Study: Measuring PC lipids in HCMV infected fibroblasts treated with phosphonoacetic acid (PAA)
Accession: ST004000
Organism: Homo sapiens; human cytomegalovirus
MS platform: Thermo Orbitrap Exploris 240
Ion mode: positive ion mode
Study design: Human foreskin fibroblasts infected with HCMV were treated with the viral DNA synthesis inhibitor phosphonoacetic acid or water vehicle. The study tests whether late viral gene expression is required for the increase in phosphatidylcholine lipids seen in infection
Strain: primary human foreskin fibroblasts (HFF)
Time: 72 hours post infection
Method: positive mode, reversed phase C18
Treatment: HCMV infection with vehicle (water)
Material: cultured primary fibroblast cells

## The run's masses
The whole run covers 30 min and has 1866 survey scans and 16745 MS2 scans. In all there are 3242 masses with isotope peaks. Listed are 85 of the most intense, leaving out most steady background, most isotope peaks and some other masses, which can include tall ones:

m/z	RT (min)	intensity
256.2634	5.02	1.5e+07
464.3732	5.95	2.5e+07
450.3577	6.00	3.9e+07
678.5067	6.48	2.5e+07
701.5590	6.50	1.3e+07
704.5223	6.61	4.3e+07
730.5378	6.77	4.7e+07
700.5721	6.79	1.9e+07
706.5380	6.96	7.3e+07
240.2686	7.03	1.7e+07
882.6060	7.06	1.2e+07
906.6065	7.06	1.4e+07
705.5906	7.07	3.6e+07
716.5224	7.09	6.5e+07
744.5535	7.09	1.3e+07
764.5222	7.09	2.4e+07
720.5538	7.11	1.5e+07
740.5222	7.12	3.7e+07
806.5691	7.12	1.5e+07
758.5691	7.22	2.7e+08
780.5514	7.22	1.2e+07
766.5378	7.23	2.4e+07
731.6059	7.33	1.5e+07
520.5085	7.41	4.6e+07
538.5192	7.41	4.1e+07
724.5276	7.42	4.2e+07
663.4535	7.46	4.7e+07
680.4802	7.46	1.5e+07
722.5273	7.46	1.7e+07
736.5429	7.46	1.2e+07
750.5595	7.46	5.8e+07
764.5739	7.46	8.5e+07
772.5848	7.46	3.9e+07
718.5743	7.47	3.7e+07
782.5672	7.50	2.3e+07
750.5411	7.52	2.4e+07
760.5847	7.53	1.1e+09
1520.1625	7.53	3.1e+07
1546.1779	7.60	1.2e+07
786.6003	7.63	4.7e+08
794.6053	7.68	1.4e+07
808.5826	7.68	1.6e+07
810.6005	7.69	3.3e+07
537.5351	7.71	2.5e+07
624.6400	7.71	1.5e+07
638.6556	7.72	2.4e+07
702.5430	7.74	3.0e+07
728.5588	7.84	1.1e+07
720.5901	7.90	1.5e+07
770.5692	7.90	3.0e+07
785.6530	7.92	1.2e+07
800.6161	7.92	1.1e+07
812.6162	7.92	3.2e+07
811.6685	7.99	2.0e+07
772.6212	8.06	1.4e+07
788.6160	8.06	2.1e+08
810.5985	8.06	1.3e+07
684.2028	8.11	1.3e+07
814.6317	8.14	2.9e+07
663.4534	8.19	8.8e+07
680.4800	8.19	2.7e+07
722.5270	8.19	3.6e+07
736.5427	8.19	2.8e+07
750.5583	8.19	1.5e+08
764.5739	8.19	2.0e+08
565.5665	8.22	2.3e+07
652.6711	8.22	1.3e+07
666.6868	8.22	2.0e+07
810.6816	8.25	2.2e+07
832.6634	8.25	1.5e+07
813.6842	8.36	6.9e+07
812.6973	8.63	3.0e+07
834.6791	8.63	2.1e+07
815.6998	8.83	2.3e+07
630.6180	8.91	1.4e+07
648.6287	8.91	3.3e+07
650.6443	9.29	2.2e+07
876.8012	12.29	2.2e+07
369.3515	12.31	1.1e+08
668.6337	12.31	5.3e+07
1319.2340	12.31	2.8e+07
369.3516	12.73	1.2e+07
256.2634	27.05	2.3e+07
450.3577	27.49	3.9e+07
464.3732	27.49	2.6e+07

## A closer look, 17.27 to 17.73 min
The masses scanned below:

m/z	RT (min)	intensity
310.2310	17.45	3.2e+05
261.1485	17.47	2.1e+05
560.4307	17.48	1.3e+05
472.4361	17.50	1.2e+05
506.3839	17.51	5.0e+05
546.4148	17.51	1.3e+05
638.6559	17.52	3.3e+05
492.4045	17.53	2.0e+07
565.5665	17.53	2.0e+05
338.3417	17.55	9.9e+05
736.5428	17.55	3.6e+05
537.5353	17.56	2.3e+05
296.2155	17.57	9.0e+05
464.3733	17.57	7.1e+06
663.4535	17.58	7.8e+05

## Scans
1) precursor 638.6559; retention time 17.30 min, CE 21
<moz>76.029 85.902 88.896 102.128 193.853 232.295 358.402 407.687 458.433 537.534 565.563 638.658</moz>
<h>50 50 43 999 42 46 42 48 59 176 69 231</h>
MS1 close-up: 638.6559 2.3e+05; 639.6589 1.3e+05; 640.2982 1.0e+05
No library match. Ranked ion formulas (unconfirmed): C40H84N3O2+, score 0.12.

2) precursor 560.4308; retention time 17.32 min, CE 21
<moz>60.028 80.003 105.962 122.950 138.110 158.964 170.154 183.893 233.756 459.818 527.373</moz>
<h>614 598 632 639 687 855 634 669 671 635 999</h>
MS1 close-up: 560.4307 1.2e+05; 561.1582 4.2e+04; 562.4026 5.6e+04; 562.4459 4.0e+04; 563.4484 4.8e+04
Ion formula probably C34H58NO5+. A better scan would help confirm this. Much of the strong signal is not assigned to this ion.

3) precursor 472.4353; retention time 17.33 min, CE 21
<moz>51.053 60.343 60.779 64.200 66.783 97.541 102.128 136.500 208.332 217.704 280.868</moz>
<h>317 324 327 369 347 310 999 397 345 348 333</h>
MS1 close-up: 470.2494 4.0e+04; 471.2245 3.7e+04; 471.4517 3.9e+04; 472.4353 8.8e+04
Ion formula probably C28H58NO4+. A better scan would help confirm this. Much of the strong signal is not assigned to this ion.

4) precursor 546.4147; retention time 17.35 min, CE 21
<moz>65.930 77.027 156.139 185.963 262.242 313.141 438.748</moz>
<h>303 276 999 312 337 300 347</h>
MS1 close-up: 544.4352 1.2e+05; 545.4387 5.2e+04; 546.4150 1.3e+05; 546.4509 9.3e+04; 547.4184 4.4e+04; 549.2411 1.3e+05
Ion formula probably C33H56NO5+. A better scan would help confirm this.

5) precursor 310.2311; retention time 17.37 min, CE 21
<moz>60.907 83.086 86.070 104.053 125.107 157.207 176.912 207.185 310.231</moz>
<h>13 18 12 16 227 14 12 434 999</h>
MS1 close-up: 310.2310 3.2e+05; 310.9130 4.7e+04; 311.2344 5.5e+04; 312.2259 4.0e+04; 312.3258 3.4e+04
Ion formula probably C17H32N3S+. Confidence 0.72.
Annotated peaks: m/z 83.086 C6H11+ | m/z 125.107 C7H13N2+ loss of C10H19NS | m/z 207.185 C13H23N2+ loss of C4H9NS | m/z 310.231 C17H32N3S+ (precursor)

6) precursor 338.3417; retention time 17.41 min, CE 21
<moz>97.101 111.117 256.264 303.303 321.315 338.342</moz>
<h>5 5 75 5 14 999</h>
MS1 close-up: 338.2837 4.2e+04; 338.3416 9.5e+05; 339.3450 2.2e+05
Likely formula C22H43NO ([M+H]+, ion C22H44NO+). Confidence 0.87.
Annotated peaks: m/z 97.101 C7H13+ | m/z 111.117 C8H15+ | m/z 256.264 C16H34NO+ loss of C6H10 | m/z 321.315 C22H41O+ loss of NH3 | m/z 338.342 C22H44NO+ (precursor)

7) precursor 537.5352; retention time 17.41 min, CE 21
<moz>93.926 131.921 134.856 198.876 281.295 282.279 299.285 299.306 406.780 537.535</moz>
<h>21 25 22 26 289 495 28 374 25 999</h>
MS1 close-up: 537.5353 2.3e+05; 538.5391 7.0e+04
[M+H]+ of C34H68N2O2; probably N-[2-(hexadecanoylamino)ethyl]hexadecanamide, CCCCCCCCCCCCCCCC(=O)NCCNC(=O)CCCCCCCCCCCCCCC or a near isomer. Confidence 0.71. Likely class: Fatty Acyls.
Annotated peaks: m/z 281.295 C18H37N2+ | m/z 282.279 C18H36NO+ | m/z 299.306 C18H39N2O+ | m/z 537.535 C34H69N2O2+ (precursor)

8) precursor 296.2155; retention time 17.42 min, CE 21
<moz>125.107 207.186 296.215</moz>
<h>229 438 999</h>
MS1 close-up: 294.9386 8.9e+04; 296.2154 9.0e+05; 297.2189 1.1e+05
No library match. Ranked ion formulas (unconfirmed): C16H30N3S+, score 0.80. The first would be C16H29N3S as [M+H]+. If C16H30N3S+: assigned product ions: 207.186 C13H23N2+, 125.107 C7H13N2+.

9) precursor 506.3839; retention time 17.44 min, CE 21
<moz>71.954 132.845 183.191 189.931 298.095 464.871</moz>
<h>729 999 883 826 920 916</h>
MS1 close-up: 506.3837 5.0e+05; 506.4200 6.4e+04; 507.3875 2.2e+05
Ion formula probably C30H52NO5+. A better scan would help confirm this. Much of the strong signal is not assigned to this ion.

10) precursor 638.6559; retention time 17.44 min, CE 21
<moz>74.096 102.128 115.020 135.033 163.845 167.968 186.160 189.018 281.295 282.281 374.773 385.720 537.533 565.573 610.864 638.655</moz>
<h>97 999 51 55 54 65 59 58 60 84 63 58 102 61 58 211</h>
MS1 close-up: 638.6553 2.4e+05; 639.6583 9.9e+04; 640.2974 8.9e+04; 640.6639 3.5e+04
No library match. Ranked ion formulas (unconfirmed): C40H84N3O2+, score 0.20.

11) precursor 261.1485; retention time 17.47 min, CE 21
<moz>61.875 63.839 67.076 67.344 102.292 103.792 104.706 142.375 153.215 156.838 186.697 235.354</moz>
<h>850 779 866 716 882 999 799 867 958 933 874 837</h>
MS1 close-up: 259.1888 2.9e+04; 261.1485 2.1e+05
Ion formula probably C16H21O3+. A better scan would help confirm this. Much of the strong signal is not assigned to this ion.

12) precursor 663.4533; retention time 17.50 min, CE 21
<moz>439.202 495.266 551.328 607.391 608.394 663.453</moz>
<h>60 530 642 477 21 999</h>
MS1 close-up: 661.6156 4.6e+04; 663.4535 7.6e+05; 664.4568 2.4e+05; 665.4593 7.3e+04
[M+H]+ of C42H63O4P; probably Tris(2,4-di-tert-butylphenyl)phosphate, CC(C)(C)c1ccc(OP(=O)(Oc2ccc(C(C)(C)C)cc2C(C)(C)C)Oc2ccc(C(C)(C)C)cc2C(C)(C)C)c(C(C)(C)C)c1 or a near isomer. Confidence 0.75. Likely class: Organic phosphoric acids and derivatives.
Chance of each structure for C42H63O4P [M+H]+: Tris(2,4-di-tert-butylphenyl)phosphate, CC(C)(C)c1ccc(OP(=O)(Oc2ccc(C(C)(C)C)cc2C(C)(C)C)Oc2ccc(C(C)(C)C)cc2C(C)(C)C)c(C(C)(C)C)c1 (0.40) | tris(3,5-ditert-butylphenyl) phosphate, CC(C)(C)c1cc(OP(=O)(Oc2cc(C(C)(C)C)cc(C(C)(C)C)c2)Oc2cc(C(C)(C)C)cc(C(C)(C)C)c2)cc(C(C)(C)C)c1 (0.04) | other (0.56)
Annotated peaks: m/z 439.202 C26H32O4P+ | m/z 495.266 C30H40O4P+ loss of C12H24 | m/z 551.328 C34H48O4P+ loss of C8H16 | m/z 607.391 C38H56O4P+ loss of C4H8 | m/z 663.453 C42H64O4P+ (precursor)

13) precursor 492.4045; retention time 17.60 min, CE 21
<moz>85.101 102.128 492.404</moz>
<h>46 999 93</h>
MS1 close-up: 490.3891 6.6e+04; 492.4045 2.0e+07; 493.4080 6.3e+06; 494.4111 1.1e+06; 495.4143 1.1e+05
Ion formula probably C30H54NO4+. A better scan would help confirm this. Confidence 0.80.
Annotated peaks: m/z 85.101 C6H13+ | m/z 492.404 C30H54NO4+ (precursor)

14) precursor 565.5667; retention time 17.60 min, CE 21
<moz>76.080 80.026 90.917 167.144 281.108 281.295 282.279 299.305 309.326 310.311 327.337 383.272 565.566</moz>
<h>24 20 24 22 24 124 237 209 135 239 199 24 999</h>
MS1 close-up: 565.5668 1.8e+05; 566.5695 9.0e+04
[M+H]+ of C36H72N2O2; probably N-[2-(hexadecanoylamino)ethyl]octadecanamide, CCCCCCCCCCCCCCCCCC(=O)NCCNC(=O)CCCCCCCCCCCCCCC or a near isomer. Confidence 0.72.
Annotated peaks: m/z 281.295 C18H37N2+ | m/z 282.279 C18H36NO+ | m/z 299.305 C18H39N2O+ | m/z 309.326 C20H41N2+ | m/z 310.311 C20H40NO+ | m/z 327.337 C20H43N2O+ | m/z 565.566 C36H73N2O2+ (precursor)

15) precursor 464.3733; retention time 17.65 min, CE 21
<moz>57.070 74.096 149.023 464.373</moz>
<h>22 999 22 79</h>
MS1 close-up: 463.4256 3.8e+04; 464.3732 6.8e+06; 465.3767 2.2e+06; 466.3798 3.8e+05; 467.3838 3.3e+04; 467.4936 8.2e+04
Ion formula probably C28H50NO4+. Confidence 0.78.
Annotated peaks: m/z 74.096 C4H12N+ | m/z 464.373 C28H50NO4+ (precursor)

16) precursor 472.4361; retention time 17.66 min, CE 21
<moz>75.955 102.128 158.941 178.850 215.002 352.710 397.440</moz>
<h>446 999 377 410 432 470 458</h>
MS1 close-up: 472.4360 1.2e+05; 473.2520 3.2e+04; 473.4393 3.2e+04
Ion formula probably C28H58NO4+. Much of the strong signal is not assigned to this ion.

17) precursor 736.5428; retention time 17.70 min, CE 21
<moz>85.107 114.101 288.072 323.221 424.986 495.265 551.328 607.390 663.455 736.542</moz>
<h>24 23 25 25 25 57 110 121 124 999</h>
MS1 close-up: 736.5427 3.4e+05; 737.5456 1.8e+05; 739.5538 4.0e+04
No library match. Ranked ion formulas (unconfirmed): C46H75NO4P+, score 0.46.

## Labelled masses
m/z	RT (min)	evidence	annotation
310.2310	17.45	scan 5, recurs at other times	tentatively C17H32N3S+ (perhaps background, or a peak's tail)
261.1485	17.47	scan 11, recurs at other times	tentatively C16H21O3+ (the spectrum may be mixed) (perhaps background, or a peak's tail)
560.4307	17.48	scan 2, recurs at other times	tentatively C34H58NO5+ (the spectrum may be mixed) (perhaps background, or a peak's tail)
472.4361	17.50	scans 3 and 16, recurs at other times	tentatively C28H58NO4+ (the spectrum may be mixed) (perhaps background, or a peak's tail)
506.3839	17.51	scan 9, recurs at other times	tentatively C30H52NO5+ (the spectrum may be mixed) (perhaps background, or a peak's tail)
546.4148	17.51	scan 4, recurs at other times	tentatively C33H56NO5+ (perhaps background, or a peak's tail)
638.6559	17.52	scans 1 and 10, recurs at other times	unlabelled (perhaps background, or a peak's tail)
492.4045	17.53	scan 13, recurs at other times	tentatively C30H54NO4+ (perhaps background, or a peak's tail)
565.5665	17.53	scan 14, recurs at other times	likely N-[2-(hexadecanoylamino)ethyl]octadecanamide or an isomer, C36H72N2O2 [M+H]+, usually a lab contaminant (perhaps background, or a peak's tail)
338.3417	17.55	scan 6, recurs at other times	probably C22H43NO [M+H]+ (perhaps background, or a peak's tail)
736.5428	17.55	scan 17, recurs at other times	unlabelled (perhaps background, or a peak's tail)
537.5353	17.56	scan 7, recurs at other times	likely N-[2-(hexadecanoylamino)ethyl]hexadecanamide or an isomer, C34H68N2O2 [M+H]+, usually a lab contaminant (perhaps background, or a peak's tail)
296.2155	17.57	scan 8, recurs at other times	unlabelled (perhaps background, or a peak's tail)
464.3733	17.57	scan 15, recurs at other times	tentatively C28H50NO4+ (perhaps background, or a peak's tail)
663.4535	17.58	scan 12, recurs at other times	likely Tris(2,4-di-tert-butylphenyl)phosphate or an isomer, C42H63O4P [M+H]+, usually a lab contaminant (perhaps background, or a peak's tail)